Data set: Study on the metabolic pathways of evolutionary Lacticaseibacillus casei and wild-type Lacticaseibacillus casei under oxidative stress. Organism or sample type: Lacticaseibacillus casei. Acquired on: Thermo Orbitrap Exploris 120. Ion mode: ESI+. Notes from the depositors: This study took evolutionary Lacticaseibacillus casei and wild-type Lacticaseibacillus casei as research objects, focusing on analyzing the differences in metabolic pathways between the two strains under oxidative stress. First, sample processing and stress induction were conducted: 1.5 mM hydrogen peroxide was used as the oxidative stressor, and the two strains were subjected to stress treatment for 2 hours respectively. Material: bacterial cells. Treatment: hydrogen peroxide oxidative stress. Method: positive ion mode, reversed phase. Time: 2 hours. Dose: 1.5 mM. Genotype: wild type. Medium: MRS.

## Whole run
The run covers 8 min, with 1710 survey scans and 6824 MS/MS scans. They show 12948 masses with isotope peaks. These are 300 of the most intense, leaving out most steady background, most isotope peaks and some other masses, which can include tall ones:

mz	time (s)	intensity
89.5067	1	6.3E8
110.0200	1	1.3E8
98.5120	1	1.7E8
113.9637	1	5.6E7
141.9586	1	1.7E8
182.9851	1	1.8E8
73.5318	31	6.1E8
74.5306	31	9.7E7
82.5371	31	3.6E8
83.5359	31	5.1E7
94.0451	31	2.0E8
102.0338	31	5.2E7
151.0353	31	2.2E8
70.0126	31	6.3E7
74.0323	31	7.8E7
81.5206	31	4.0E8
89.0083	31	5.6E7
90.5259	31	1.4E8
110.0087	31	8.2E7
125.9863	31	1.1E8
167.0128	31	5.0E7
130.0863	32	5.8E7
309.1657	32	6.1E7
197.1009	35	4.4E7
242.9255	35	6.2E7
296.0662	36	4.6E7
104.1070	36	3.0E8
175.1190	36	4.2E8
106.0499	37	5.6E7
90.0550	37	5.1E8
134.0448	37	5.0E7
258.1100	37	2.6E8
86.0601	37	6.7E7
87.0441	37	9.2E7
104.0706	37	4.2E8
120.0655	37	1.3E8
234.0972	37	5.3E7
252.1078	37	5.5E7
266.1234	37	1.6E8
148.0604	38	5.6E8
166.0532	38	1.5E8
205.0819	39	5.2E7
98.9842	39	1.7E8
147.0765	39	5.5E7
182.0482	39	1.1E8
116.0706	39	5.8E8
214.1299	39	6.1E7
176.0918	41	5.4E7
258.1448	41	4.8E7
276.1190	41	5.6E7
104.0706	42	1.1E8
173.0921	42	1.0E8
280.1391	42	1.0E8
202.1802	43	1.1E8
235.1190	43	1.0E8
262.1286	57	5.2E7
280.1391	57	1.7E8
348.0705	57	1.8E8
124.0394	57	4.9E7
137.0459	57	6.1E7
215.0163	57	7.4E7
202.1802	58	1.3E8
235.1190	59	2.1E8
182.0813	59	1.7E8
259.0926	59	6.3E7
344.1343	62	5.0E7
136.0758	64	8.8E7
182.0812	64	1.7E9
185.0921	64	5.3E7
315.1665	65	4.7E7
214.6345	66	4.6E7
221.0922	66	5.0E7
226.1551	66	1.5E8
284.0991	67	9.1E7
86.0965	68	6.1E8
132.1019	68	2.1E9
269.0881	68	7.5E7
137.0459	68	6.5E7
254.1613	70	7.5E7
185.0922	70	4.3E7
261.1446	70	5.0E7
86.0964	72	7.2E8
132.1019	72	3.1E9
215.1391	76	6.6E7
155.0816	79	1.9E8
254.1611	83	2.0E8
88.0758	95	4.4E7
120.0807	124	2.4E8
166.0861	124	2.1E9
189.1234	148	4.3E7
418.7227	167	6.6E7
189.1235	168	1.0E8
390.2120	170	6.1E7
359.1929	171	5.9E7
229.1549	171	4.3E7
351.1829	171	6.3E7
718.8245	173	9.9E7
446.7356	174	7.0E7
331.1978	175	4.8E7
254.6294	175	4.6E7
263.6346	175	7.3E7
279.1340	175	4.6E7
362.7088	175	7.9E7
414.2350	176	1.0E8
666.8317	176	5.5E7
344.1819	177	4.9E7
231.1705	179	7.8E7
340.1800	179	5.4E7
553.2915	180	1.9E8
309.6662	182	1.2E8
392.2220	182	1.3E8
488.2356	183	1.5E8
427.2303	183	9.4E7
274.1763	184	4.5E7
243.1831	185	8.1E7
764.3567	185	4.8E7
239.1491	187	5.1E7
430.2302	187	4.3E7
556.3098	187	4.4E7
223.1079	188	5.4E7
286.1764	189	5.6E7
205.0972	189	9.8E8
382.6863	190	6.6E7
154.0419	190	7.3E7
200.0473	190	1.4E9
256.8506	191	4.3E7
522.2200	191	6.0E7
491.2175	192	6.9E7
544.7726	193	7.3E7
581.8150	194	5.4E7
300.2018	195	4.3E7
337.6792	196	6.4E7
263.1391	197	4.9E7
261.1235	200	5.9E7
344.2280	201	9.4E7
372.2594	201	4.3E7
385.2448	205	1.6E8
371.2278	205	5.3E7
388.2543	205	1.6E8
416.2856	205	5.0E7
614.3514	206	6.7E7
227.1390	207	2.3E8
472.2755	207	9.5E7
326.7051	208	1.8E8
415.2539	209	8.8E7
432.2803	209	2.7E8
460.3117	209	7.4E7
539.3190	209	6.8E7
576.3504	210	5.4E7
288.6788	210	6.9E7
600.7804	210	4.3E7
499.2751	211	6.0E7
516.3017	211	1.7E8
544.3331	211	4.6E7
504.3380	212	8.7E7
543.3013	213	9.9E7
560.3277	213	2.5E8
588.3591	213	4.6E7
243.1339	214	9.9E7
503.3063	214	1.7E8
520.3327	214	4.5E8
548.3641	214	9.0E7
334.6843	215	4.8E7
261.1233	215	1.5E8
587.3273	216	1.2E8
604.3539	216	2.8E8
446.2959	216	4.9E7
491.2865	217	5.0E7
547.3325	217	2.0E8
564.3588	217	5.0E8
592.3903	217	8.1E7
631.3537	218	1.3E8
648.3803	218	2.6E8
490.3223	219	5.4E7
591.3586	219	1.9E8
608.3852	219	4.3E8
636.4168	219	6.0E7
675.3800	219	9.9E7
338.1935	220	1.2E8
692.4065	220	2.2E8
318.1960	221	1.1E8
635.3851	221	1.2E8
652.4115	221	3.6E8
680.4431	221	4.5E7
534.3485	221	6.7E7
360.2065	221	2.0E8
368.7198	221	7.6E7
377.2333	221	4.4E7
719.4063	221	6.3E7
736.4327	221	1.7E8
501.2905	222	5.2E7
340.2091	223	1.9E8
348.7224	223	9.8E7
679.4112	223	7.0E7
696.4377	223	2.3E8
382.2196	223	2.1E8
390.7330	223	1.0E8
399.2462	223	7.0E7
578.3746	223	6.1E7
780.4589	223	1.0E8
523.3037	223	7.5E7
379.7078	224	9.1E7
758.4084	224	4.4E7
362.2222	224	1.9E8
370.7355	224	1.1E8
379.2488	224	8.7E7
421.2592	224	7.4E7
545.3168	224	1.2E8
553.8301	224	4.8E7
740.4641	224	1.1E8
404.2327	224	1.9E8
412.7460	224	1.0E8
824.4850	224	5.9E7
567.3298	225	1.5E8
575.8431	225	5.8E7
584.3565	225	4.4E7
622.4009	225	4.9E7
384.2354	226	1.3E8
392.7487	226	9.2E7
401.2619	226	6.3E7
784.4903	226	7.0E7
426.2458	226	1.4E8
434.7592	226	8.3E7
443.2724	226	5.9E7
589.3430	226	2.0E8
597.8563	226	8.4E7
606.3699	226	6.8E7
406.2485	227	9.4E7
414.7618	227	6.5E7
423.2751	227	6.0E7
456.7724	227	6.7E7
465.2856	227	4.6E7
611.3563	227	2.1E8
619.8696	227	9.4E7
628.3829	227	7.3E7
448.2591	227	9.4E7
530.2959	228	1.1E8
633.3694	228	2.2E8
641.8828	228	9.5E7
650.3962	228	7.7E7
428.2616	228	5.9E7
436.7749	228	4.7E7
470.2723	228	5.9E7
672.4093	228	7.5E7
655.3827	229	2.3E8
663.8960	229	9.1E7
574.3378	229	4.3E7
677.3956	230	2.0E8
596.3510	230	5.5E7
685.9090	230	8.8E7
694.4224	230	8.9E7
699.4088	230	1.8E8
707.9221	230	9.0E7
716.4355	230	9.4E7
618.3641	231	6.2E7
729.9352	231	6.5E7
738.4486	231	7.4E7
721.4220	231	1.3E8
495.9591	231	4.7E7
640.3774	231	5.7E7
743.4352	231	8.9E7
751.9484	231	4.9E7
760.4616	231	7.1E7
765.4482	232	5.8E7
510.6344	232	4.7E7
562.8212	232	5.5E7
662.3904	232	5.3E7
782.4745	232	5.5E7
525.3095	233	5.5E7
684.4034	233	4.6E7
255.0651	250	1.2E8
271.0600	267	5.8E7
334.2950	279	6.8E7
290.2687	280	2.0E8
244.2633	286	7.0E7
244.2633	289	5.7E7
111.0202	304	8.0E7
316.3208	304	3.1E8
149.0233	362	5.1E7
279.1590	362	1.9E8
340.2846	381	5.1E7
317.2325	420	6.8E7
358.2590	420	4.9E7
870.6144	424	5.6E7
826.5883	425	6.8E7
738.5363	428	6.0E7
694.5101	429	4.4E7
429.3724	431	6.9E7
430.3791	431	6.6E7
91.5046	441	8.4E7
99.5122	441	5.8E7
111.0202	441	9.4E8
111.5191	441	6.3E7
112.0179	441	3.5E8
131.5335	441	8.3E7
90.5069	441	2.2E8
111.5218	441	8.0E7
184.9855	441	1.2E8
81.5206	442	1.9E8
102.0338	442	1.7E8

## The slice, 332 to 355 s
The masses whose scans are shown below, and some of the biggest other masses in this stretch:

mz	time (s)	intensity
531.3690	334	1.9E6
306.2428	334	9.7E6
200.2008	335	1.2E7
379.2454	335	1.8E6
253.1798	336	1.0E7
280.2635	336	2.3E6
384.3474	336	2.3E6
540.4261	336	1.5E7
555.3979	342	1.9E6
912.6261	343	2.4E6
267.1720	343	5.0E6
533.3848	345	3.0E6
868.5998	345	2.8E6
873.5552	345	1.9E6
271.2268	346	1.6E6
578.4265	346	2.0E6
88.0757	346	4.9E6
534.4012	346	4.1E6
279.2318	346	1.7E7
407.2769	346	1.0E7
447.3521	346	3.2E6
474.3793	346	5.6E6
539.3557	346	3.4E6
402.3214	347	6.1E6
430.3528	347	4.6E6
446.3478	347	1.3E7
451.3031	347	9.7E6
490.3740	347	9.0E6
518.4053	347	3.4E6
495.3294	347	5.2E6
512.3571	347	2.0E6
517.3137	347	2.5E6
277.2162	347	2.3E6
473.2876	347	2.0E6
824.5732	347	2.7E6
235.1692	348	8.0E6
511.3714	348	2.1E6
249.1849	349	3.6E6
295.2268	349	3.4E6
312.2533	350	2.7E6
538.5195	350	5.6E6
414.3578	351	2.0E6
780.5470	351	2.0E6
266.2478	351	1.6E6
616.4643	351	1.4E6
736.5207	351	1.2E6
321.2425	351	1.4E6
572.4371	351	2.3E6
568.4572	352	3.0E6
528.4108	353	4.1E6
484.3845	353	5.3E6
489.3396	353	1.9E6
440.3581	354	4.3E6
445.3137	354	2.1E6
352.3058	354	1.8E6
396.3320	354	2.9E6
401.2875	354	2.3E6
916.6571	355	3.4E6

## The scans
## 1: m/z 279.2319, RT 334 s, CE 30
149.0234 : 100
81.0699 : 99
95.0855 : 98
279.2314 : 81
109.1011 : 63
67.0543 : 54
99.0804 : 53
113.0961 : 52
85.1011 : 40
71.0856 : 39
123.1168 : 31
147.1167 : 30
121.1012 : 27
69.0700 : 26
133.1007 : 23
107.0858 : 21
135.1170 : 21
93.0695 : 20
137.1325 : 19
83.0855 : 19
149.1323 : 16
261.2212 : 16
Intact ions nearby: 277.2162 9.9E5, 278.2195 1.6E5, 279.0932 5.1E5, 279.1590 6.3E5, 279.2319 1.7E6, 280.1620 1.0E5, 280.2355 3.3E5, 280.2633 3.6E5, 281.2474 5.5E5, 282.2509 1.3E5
Ion formula C18H31O2+; adduct and structure open.
Peaks: 279.2314 C18H31O2+ precursor; 261.2212 C18H29O+ (H2O lost); 149.1323 C11H17+; 147.1167 C11H15+; 137.1325 C10H17+; 135.1170 C10H15+; 133.1007 C10H13+; 123.1168 C9H15+; 121.1012 C9H13+; 113.0961 C7H13O+; 109.1011 C8H13+; 107.0858 C8H11+; 99.0804 C6H11O+; 95.0855 C7H11+; 93.0695 C7H9+; 85.1011 C6H13+; 83.0855 C6H11+; 81.0699 C6H9+; 71.0856 C5H11+; 69.0700 C5H9+; 67.0543 C5H7+

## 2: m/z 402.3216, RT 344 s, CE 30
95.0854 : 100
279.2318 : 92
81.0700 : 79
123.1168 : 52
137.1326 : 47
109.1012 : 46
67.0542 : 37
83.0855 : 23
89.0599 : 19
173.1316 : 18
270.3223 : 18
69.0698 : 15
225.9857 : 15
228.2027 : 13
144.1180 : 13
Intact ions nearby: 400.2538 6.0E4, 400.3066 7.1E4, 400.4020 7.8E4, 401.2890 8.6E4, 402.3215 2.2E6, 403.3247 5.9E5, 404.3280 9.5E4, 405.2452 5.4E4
Ion formula C22H44NO5+; adduct and structure open.
Peaks: 173.1316 C13H17+; 137.1326 C10H17+; 123.1168 C9H15+; 109.1012 C8H13+; 95.0854 C7H11+; 83.0855 C6H11+; 81.0700 C6H9+; 69.0698 C5H9+; 67.0542 C5H7+

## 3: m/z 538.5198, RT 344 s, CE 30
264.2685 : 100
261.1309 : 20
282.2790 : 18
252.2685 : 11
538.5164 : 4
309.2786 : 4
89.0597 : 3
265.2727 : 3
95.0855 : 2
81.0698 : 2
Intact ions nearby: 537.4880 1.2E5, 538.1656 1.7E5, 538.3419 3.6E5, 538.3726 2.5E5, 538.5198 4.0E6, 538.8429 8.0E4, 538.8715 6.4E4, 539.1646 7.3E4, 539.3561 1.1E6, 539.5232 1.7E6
[M+H]+ of Cer 18:1;O2/16:0, C34H67NO3 (rule-based lipid annotation).
Peaks: 538.5164 C34H68NO3+ precursor; 309.2786 C20H37O2+; 282.2790 C18H36NO+; 264.2685 C18H34N+; 252.2685 C17H34N+

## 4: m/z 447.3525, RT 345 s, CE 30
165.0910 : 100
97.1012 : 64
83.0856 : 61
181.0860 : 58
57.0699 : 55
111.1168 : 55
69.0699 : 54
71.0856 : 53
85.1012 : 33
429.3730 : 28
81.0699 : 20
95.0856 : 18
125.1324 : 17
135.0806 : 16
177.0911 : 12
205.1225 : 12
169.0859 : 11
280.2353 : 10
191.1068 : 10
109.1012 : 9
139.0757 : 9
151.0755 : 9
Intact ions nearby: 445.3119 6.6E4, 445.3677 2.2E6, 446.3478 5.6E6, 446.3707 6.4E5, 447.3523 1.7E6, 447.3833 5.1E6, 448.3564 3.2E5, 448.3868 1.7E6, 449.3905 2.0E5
Small ions: 169.0859 C9H13O3+, 165.0910 C10H13O2+, 151.0755 C9H11O2+, 139.0757 C8H11O2+, 135.0806 C9H11O+, 125.1324 C9H17+, 111.1168 C8H15+, 109.1012 C8H13+, 97.1012 C7H13+, 95.0856 C7H11+, 85.1012 C6H13+, 83.0856 C6H11+, 81.0699 C6H9+, 71.0856 C5H11+, 69.0699 C5H9+, 57.0699 C4H9+. The spectrum may be mixed.

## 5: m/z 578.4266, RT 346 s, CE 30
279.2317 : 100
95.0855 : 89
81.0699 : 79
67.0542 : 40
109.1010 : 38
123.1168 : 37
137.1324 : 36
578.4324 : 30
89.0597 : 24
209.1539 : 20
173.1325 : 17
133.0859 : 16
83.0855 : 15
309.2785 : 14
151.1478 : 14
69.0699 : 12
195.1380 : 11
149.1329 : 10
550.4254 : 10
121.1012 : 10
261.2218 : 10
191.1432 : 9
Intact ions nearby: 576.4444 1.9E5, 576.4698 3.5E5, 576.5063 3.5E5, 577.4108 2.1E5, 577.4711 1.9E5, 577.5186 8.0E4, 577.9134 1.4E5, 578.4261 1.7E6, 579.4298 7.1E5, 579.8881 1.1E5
Candidate ion formulas, none certain: C30H60NO9+, score 0.89. Under C30H60NO9+: fragment formulas: 309.2785 C20H37O2+, 279.2317 C18H31O2+, 261.2218 C18H29O+, 209.1539 C13H21O2+, 195.1380 C12H19O2+, 191.1432 C13H19O+, 173.1325 C13H17+, 151.1478 C11H19+, 149.1329 C11H17+, 137.1324 C10H17+, 133.0859 C6H13O3+, 123.1168 C9H15+, 121.1012 C9H13+, 109.1010 C8H13+, 95.0855 C7H11+, 89.0597 C4H9O2+, 83.0855 C6H11+, 81.0699 C6H9+, 69.0699 C5H9+, 67.0542 C5H7+.

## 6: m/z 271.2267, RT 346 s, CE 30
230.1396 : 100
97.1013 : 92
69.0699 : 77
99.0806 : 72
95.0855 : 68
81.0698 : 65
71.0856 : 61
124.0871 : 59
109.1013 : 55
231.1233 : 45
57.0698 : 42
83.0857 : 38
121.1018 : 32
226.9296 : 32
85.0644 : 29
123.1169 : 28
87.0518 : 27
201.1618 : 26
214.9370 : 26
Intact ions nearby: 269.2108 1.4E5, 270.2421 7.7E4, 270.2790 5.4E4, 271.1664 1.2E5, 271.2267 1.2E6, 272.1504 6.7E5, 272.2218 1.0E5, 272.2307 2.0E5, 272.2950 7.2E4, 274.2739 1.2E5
Ion formula C16H31O3+; adduct and structure open.
Peaks: 123.1169 C9H15+; 121.1018 C9H13+; 109.1013 C8H13+; 99.0806 C6H11O+; 97.1013 C7H13+; 95.0855 C7H11+; 85.0644 C5H9O+; 83.0857 C6H11+; 81.0698 C6H9+; 71.0856 C5H11+; 69.0699 C5H9+; 57.0698 C4H9+

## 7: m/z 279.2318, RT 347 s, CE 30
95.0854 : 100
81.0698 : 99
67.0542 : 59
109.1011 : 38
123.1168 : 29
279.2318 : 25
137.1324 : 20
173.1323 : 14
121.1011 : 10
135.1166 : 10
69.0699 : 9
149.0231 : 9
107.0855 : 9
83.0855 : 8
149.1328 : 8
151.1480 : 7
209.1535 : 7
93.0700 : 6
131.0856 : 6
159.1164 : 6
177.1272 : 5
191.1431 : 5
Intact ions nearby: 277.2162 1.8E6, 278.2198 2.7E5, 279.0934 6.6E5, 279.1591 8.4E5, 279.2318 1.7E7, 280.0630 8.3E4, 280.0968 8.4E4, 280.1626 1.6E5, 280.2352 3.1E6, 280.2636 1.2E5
Ion formula C18H31O2+; adduct and structure open. Likely class: Fatty Acyls.
Peaks: 279.2318 C18H31O2+ precursor; 209.1535 C13H21O2+ (C5H10 lost); 191.1431 C13H19O+ (C5H12O lost); 177.1272 C12H17O+; 151.1480 C11H19+; 149.1328 C11H17+; 137.1324 C10H17+; 135.1166 C10H15+; 131.0856 C10H11+; 123.1168 C9H15+; 121.1011 C9H13+; 109.1011 C8H13+; 107.0855 C8H11+; 95.0854 C7H11+; 93.0700 C7H9+; 83.0855 C6H11+; 81.0698 C6H9+; 69.0699 C5H9+; 67.0542 C5H7+

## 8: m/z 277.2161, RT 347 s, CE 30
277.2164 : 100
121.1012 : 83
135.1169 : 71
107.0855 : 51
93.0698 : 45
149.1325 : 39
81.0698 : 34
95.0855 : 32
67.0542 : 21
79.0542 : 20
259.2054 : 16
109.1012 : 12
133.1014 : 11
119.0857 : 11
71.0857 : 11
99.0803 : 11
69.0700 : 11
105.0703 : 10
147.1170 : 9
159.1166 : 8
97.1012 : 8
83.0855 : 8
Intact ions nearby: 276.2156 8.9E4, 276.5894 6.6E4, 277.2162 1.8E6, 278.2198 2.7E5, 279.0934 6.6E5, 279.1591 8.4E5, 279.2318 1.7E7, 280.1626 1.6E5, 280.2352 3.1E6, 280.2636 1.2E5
Ion formula C18H29O2+; adduct and structure open.
Peaks: 277.2164 C18H29O2+ precursor; 259.2054 C18H27O+ (H2O lost); 159.1166 C12H15+; 149.1325 C11H17+; 147.1170 C11H15+; 135.1169 C10H15+; 133.1014 C10H13+; 121.1012 C9H13+; 119.0857 C9H11+; 109.1012 C8H13+; 107.0855 C8H11+; 105.0703 C8H9+; 99.0803 C6H11O+; 97.1012 C7H13+; 95.0855 C7H11+; 93.0698 C7H9+; 83.0855 C6H11+; 81.0698 C6H9+; 79.0542 C6H7+; 71.0857 C5H11+; 69.0700 C5H9+; 67.0542 C5H7+

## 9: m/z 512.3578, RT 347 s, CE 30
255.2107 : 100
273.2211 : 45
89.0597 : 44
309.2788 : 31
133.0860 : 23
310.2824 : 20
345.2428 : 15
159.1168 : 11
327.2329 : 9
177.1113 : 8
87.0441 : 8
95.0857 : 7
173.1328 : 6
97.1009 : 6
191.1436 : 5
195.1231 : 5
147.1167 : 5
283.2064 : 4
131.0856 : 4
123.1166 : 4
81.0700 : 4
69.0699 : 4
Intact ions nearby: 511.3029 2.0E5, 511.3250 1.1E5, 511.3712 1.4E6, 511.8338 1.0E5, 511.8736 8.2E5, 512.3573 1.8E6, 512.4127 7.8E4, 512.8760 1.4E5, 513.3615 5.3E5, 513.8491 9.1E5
Precursor loses C8H13NO5 to 309.2788. Small ions: 173.1328 C13H17+, 159.1168 C12H15+, 133.0860 C6H13O3+, 97.1009 C7H13+, 95.0857 C7H11+, 89.0597 C4H9O2+, 87.0441 C4H7O2+.

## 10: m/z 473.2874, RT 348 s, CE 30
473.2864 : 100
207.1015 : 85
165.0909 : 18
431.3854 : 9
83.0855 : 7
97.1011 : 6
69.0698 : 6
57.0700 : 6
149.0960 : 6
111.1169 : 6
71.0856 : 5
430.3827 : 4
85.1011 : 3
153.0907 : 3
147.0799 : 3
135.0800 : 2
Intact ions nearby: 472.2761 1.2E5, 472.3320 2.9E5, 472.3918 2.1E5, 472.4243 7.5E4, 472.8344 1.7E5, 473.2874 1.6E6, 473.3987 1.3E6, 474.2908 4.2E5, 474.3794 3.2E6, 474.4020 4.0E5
Small ions: 165.0909 C10H13O2+, 149.0960 C10H13O+, 111.1169 C8H15+, 97.1011 C7H13+, 83.0855 C6H11+, 71.0856 C5H11+, 69.0698 C5H9+, 57.0700 C4H9+. Candidate ion formulas, none certain: C26H42NaO6+, score 0.34.

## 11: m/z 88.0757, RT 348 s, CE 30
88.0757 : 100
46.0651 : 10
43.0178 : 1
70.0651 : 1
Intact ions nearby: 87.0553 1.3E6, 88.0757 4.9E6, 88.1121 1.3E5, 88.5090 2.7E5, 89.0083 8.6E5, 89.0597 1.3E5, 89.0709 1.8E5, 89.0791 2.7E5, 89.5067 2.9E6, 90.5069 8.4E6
Likely formula C4H9NO ([M+H]+, ion C4H10NO+).
Structure candidates for C4H9NO [M+H]+, most likely first: Dimethylacetamide, CC(=O)N(C)C (37%); N-ethylacetamide, CCNC(C)=O (11%); not listed (52%)
Peaks: 88.0757 C4H10NO+ precursor; 70.0651 C4H8N+ (H2O lost); 46.0651 C2H8N+ (C2H2O lost); 43.0178 C2H3O+ (C2H7N lost)

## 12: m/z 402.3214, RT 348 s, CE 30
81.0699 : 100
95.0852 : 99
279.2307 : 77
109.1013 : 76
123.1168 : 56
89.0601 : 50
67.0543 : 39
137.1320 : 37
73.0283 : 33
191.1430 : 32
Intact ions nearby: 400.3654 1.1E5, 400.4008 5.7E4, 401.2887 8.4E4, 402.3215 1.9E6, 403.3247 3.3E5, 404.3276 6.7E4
Ion formula C22H44NO5+; adduct and structure open.
Peaks: 191.1430 C13H19O+; 137.1320 C10H17+; 123.1168 C9H15+; 109.1013 C8H13+; 95.0852 C7H11+; 81.0699 C6H9+; 73.0283 C3H5O2+; 67.0543 C5H7+

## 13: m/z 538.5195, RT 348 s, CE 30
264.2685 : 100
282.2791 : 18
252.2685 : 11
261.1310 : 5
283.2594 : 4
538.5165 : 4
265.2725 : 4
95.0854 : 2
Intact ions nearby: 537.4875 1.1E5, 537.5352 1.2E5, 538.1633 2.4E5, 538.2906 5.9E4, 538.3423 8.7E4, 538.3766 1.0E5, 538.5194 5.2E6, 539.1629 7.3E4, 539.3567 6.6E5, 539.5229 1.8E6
Fragments are those of a ceramide. Mass fits Cer 18:1;O2/16:0, C34H67NO3, as [M+H]+.
Peaks: 538.5165 C34H68NO3+ precursor; 282.2791 C18H36NO+; 264.2685 C18H34N+; 252.2685 C17H34N+

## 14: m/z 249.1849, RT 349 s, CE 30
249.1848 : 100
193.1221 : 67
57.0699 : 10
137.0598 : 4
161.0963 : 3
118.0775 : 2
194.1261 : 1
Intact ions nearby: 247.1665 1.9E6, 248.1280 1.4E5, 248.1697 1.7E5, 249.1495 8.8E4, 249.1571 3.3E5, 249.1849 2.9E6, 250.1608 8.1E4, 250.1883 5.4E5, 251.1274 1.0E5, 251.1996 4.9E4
Ion formula C16H25O2+; adduct and structure open.
Peaks: 249.1848 C16H25O2+ precursor; 193.1221 C12H17O2+ (C4H8 lost); 137.0598 C8H9O2+; 57.0699 C4H9+

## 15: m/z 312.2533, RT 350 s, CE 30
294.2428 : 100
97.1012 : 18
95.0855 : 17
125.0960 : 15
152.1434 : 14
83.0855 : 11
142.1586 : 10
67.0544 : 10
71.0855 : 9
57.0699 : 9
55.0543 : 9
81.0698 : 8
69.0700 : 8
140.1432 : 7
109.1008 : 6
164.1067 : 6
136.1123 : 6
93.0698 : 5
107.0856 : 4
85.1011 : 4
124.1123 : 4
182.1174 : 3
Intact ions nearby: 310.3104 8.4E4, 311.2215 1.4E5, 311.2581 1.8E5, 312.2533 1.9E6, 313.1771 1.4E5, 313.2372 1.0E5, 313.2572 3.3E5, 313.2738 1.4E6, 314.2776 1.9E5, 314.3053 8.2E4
Ion formula C18H34NO3+; adduct and structure open.
Peaks: 294.2428 C18H32NO2+ (H2O lost); 164.1067 C10H14NO+; 152.1434 C10H18N+; 142.1586 C9H20N+; 140.1432 C9H18N+; 136.1123 C9H14N+; 125.0960 C8H13O+; 109.1008 C8H13+; 107.0856 C8H11+; 97.1012 C7H13+; 95.0855 C7H11+; 93.0698 C7H9+; 85.1011 C6H13+; 83.0855 C6H11+; 81.0698 C6H9+; 71.0855 C5H11+; 69.0700 C5H9+; 67.0544 C5H7+; 57.0699 C4H9+; 55.0543 C4H7+

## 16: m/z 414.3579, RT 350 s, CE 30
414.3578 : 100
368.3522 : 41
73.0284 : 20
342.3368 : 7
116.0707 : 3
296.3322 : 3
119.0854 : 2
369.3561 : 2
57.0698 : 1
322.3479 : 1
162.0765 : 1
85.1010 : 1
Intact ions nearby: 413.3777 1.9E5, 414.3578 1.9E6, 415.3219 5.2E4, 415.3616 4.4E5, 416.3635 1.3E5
Ion formula C24H48NO4+; adduct and structure open.
Peaks: 414.3578 C24H48NO4+ precursor; 368.3522 C23H46NO2+ (CH2O2 lost); 342.3368 C21H44NO2+ (C3H4O2 lost); 296.3322 C20H42N+; 119.0854 C9H11+; 116.0707 C5H10NO2+; 73.0284 C3H5O2+

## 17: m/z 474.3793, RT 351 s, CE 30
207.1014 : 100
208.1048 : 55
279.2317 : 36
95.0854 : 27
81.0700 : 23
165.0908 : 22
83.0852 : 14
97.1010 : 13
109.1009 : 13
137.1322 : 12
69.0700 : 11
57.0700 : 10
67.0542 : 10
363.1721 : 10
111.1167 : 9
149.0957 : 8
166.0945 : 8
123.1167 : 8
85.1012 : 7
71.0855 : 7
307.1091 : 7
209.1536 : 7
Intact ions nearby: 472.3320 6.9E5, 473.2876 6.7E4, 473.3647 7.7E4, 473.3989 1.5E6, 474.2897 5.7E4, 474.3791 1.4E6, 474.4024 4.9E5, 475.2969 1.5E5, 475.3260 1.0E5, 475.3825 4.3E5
Tentative composition C26H52NO6+. The call may need more than this one scan.
Peaks: 209.1536 C13H21O2+; 207.1014 C12H15O3+; 165.0908 C10H13O2+; 149.0957 C10H13O+; 137.1322 C10H17+; 123.1167 C9H15+; 111.1167 C8H15+; 109.1009 C8H13+; 97.1010 C7H13+; 95.0854 C7H11+; 85.1012 C6H13+; 83.0852 C6H11+; 81.0700 C6H9+; 71.0855 C5H11+; 69.0700 C5H9+; 67.0542 C5H7+; 57.0700 C4H9+

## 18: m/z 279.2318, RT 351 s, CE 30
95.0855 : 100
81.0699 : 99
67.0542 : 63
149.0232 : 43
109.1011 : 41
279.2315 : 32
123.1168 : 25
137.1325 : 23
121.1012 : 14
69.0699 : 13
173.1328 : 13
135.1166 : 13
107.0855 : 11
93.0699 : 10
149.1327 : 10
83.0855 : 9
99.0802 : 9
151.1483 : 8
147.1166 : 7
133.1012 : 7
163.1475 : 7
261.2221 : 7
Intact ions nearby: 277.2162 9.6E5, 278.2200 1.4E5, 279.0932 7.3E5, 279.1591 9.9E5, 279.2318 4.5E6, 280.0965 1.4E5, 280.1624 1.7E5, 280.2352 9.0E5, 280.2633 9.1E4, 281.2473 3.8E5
Ion formula C18H31O2+; adduct and structure open.
Peaks: 279.2315 C18H31O2+ precursor; 261.2221 C18H29O+ (H2O lost); 163.1475 C12H19+; 151.1483 C11H19+; 149.1327 C11H17+; 147.1166 C11H15+; 137.1325 C10H17+; 135.1166 C10H15+; 133.1012 C10H13+; 123.1168 C9H15+; 121.1012 C9H13+; 109.1011 C8H13+; 107.0855 C8H11+; 99.0802 C6H11O+; 95.0855 C7H11+; 93.0699 C7H9+; 83.0855 C6H11+; 81.0699 C6H9+; 69.0699 C5H9+; 67.0542 C5H7+

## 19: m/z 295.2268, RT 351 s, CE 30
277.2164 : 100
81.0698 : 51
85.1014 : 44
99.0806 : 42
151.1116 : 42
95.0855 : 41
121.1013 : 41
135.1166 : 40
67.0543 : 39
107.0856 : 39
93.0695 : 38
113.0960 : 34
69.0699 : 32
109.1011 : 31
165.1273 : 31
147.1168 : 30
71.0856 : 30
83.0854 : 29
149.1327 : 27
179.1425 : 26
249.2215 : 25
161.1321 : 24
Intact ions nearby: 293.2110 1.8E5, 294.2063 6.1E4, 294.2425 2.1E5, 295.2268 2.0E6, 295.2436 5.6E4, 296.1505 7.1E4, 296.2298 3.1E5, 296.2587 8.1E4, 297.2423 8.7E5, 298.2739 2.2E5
Ion formula C18H31O3+; adduct and structure open. Likely class: Fatty Acyls.
Peaks: 277.2164 C18H29O2+ (H2O lost); 249.2215 C17H29O+ (CH2O2 lost); 179.1425 C12H19O+; 165.1273 C11H17O+; 161.1321 C12H17+; 151.1116 C10H15O+; 149.1327 C11H17+; 147.1168 C11H15+; 135.1166 C10H15+; 121.1013 C9H13+; 113.0960 C7H13O+; 109.1011 C8H13+; 107.0856 C8H11+; 99.0806 C6H11O+; 95.0855 C7H11+; 93.0695 C7H9+; 85.1014 C6H13+; 83.0854 C6H11+; 81.0698 C6H9+; 71.0856 C5H11+; 69.0699 C5H9+; 67.0543 C5H7+

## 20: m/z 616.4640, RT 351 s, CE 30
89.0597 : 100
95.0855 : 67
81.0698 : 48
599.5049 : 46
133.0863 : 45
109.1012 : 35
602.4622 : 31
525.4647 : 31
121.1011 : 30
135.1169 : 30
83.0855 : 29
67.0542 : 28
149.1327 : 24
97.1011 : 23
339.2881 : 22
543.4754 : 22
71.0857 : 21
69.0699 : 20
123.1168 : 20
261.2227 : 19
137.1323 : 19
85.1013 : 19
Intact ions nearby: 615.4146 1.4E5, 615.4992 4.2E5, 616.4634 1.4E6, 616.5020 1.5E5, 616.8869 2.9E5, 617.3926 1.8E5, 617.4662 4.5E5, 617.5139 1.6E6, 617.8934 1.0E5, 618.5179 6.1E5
Likely formula C30H62O11 ([M+NH4]+, ion C30H66NO11+). Likely class: Organooxygen compounds. This scan alone may not settle the call.
Structure candidates for C30H62O11 [M+NH4]+, most likely first: CCCCCCCCCCOCCOCCOCCOCCOCCOCCOCCOCCOCCOCCO (42%); not listed (58%)
Peaks: 149.1327 C11H17+; 137.1323 C10H17+; 135.1169 C10H15+; 133.0863 C6H13O3+; 123.1168 C9H15+; 121.1011 C9H13+; 109.1012 C8H13+; 97.1011 C7H13+; 95.0855 C7H11+; 89.0597 C4H9O2+; 85.1013 C6H13+; 83.0855 C6H11+; 81.0698 C6H9+; 71.0857 C5H11+; 69.0699 C5H9+; 67.0542 C5H7+

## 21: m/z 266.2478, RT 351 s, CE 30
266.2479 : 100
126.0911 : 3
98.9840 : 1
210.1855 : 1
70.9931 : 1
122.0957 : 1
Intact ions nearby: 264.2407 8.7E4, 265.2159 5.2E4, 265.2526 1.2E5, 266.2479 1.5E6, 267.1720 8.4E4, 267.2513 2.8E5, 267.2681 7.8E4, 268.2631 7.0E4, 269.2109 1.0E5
Ion formula C17H32NO+; adduct and structure open.
Peaks: 266.2479 C17H32NO+ precursor; 210.1855 C13H24NO+ (C4H8 lost); 126.0911 C7H12NO+; 122.0957 C8H12N+

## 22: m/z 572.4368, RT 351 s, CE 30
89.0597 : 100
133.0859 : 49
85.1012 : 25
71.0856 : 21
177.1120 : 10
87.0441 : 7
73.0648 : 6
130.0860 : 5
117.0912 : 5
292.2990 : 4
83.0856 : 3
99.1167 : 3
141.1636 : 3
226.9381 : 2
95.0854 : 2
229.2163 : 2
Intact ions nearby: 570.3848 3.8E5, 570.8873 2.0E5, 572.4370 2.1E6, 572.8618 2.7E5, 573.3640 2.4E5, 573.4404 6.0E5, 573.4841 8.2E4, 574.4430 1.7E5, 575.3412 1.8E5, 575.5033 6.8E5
Ion formula C28H62NO10+; adduct and structure open. Likely class: Organooxygen compounds.
Peaks: 292.2990 C20H38N+; 177.1120 C8H17O4+; 133.0859 C6H13O3+; 117.0912 C6H13O2+; 89.0597 C4H9O2+; 87.0441 C4H7O2+; 85.1012 C6H13+; 73.0648 C4H9O+; 71.0856 C5H11+

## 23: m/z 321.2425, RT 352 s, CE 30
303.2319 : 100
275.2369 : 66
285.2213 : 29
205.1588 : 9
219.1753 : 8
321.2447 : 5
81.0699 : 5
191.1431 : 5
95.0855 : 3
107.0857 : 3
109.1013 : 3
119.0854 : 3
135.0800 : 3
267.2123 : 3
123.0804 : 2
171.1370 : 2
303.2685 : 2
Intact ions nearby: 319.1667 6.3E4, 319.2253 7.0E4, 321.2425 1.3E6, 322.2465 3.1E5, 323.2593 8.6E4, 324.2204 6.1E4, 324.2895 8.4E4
Likely formula C20H32O3 ([M+H]+, ion C20H33O3+).
Peaks: 321.2447 C20H33O3+ precursor; 303.2319 C20H31O2+ (H2O lost); 285.2213 C20H29O+ (2 H2O lost); 275.2369 C19H31O+ (CH2O2 lost); 219.1753 C15H23O+; 205.1588 C14H21O+; 191.1431 C13H19O+; 81.0699 C6H9+

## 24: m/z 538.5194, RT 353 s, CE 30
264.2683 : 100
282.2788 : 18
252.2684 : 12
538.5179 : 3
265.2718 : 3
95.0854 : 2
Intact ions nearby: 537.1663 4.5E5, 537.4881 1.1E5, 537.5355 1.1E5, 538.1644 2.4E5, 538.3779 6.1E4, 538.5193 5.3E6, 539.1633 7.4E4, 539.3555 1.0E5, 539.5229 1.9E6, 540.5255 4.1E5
The fragments point to ceramide: Cer 18:1;O2/16:0, C34H67NO3, [M+H]+. Double-bond positions are not determined.
Peaks: 538.5179 C34H68NO3+ precursor; 282.2788 C18H36NO+; 264.2683 C18H34N+; 252.2684 C17H34N+

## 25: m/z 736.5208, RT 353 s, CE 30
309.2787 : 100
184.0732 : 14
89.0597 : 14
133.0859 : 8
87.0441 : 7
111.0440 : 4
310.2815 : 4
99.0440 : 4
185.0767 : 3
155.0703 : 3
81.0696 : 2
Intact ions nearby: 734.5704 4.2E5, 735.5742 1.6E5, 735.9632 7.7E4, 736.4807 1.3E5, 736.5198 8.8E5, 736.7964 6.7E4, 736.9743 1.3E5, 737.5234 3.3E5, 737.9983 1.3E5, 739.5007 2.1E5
Likely formula C38H70O12 ([M+NH4]+, ion C38H74NO12+).
Peaks: 309.2787 C20H37O2+; 133.0859 C6H13O3+; 89.0597 C4H9O2+; 87.0441 C4H7O2+

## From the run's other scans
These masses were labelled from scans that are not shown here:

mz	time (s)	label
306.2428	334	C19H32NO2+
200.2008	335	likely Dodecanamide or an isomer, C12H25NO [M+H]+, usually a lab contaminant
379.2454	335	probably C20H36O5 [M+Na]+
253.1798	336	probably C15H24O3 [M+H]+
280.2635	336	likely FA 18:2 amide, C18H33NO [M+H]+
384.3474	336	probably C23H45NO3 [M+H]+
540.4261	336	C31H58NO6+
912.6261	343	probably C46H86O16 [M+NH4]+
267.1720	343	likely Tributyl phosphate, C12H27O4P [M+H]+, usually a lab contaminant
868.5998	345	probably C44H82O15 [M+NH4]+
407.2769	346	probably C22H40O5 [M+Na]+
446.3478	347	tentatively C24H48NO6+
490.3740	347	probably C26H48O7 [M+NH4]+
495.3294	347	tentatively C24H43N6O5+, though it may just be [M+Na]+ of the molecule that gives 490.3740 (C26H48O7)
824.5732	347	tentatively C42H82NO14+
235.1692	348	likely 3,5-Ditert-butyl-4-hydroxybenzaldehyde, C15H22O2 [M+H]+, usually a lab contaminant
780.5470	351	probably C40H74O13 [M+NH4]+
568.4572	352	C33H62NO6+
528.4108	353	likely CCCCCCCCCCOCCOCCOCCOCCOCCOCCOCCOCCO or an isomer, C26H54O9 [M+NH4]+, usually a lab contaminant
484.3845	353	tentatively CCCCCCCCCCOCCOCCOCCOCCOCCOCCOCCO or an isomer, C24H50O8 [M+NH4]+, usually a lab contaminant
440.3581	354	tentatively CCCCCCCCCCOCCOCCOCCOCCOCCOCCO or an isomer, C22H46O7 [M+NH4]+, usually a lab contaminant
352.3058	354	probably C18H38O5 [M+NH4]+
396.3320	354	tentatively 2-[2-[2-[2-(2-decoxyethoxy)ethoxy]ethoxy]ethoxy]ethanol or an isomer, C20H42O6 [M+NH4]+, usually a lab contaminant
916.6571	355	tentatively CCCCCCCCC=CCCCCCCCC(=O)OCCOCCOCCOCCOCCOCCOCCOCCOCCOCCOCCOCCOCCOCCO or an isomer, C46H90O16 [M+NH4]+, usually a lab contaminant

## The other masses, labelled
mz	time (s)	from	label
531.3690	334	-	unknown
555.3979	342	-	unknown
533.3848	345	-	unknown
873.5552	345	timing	probably [M+Na]+ of the molecule that gives 868.5998 (C44H82O15)
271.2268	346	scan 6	C16H31O3+
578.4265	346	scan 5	unknown
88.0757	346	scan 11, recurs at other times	probably C4H9NO [M+H]+ (perhaps background, or a peak's tail)
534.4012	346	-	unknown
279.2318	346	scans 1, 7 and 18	C18H31O2+
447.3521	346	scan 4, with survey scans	probably an isotope peak of 446.3478
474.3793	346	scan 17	tentatively C26H52NO6+
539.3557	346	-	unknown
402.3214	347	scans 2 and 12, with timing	probably [M+NH4]+ of the molecule that gives 407.2769 (C22H40O5)
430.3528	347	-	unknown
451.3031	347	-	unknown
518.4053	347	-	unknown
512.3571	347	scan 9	unknown
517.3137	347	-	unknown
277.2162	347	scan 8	C18H29O2+
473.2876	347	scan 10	unknown
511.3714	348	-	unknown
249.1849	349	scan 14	C16H25O2+
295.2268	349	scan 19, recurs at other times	C18H31O3+ (perhaps background, or a peak's tail)
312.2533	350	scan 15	C18H34NO3+
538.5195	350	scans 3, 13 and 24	Cer 18:1;O2/16:0, C34H67NO3 [M+H]+
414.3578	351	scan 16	C24H48NO4+
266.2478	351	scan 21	C17H32NO+
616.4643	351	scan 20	probably C30H62O11 [M+NH4]+
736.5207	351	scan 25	probably C38H70O12 [M+NH4]+
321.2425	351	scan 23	probably C20H32O3 [M+H]+
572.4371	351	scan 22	C28H62NO10+
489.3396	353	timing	probably [M+Na]+ of the molecule that gives 484.3845 (tentatively CCCCCCCCCCOCCOCCOCCOCCOCCOCCOCCO or an isomer), usually a lab contaminant
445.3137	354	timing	probably [M+Na]+ of the molecule that gives 440.3581 (tentatively CCCCCCCCCCOCCOCCOCCOCCOCCOCCO or an isomer), usually a lab contaminant
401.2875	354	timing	probably [M+Na]+ of the molecule that gives 396.3320 (C20H42O6), usually a lab contaminant

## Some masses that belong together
- At 345 s, 2 masses probably come from one molecule, C44H82O15: 868.5998 [M+NH4]+ and 873.5552 [M+Na]+.
- At 346 s, 2 masses probably come from one molecule, C22H40O5: 407.2769 [M+Na]+ and 402.3214 [M+NH4]+.
- At 353 s, 2 masses probably come from one molecule, tentatively CCCCCCCCCCOCCOCCOCCOCCOCCOCCOCCO or an isomer (C24H50O8), usually a lab contaminant: 484.3845 [M+NH4]+ and 489.3396 [M+Na]+.
- At 354 s, 2 masses probably come from one molecule, tentatively CCCCCCCCCCOCCOCCOCCOCCOCCOCCO or an isomer (C22H46O7), usually a lab contaminant: 440.3581 [M+NH4]+ and 445.3137 [M+Na]+.
- At 354 s, 2 masses probably come from one molecule, tentatively 2-[2-[2-[2-(2-decoxyethoxy)ethoxy]ethoxy]ethoxy]ethanol or an isomer (C20H42O6), usually a lab contaminant: 396.3320 [M+NH4]+ and 401.2875 [M+Na]+.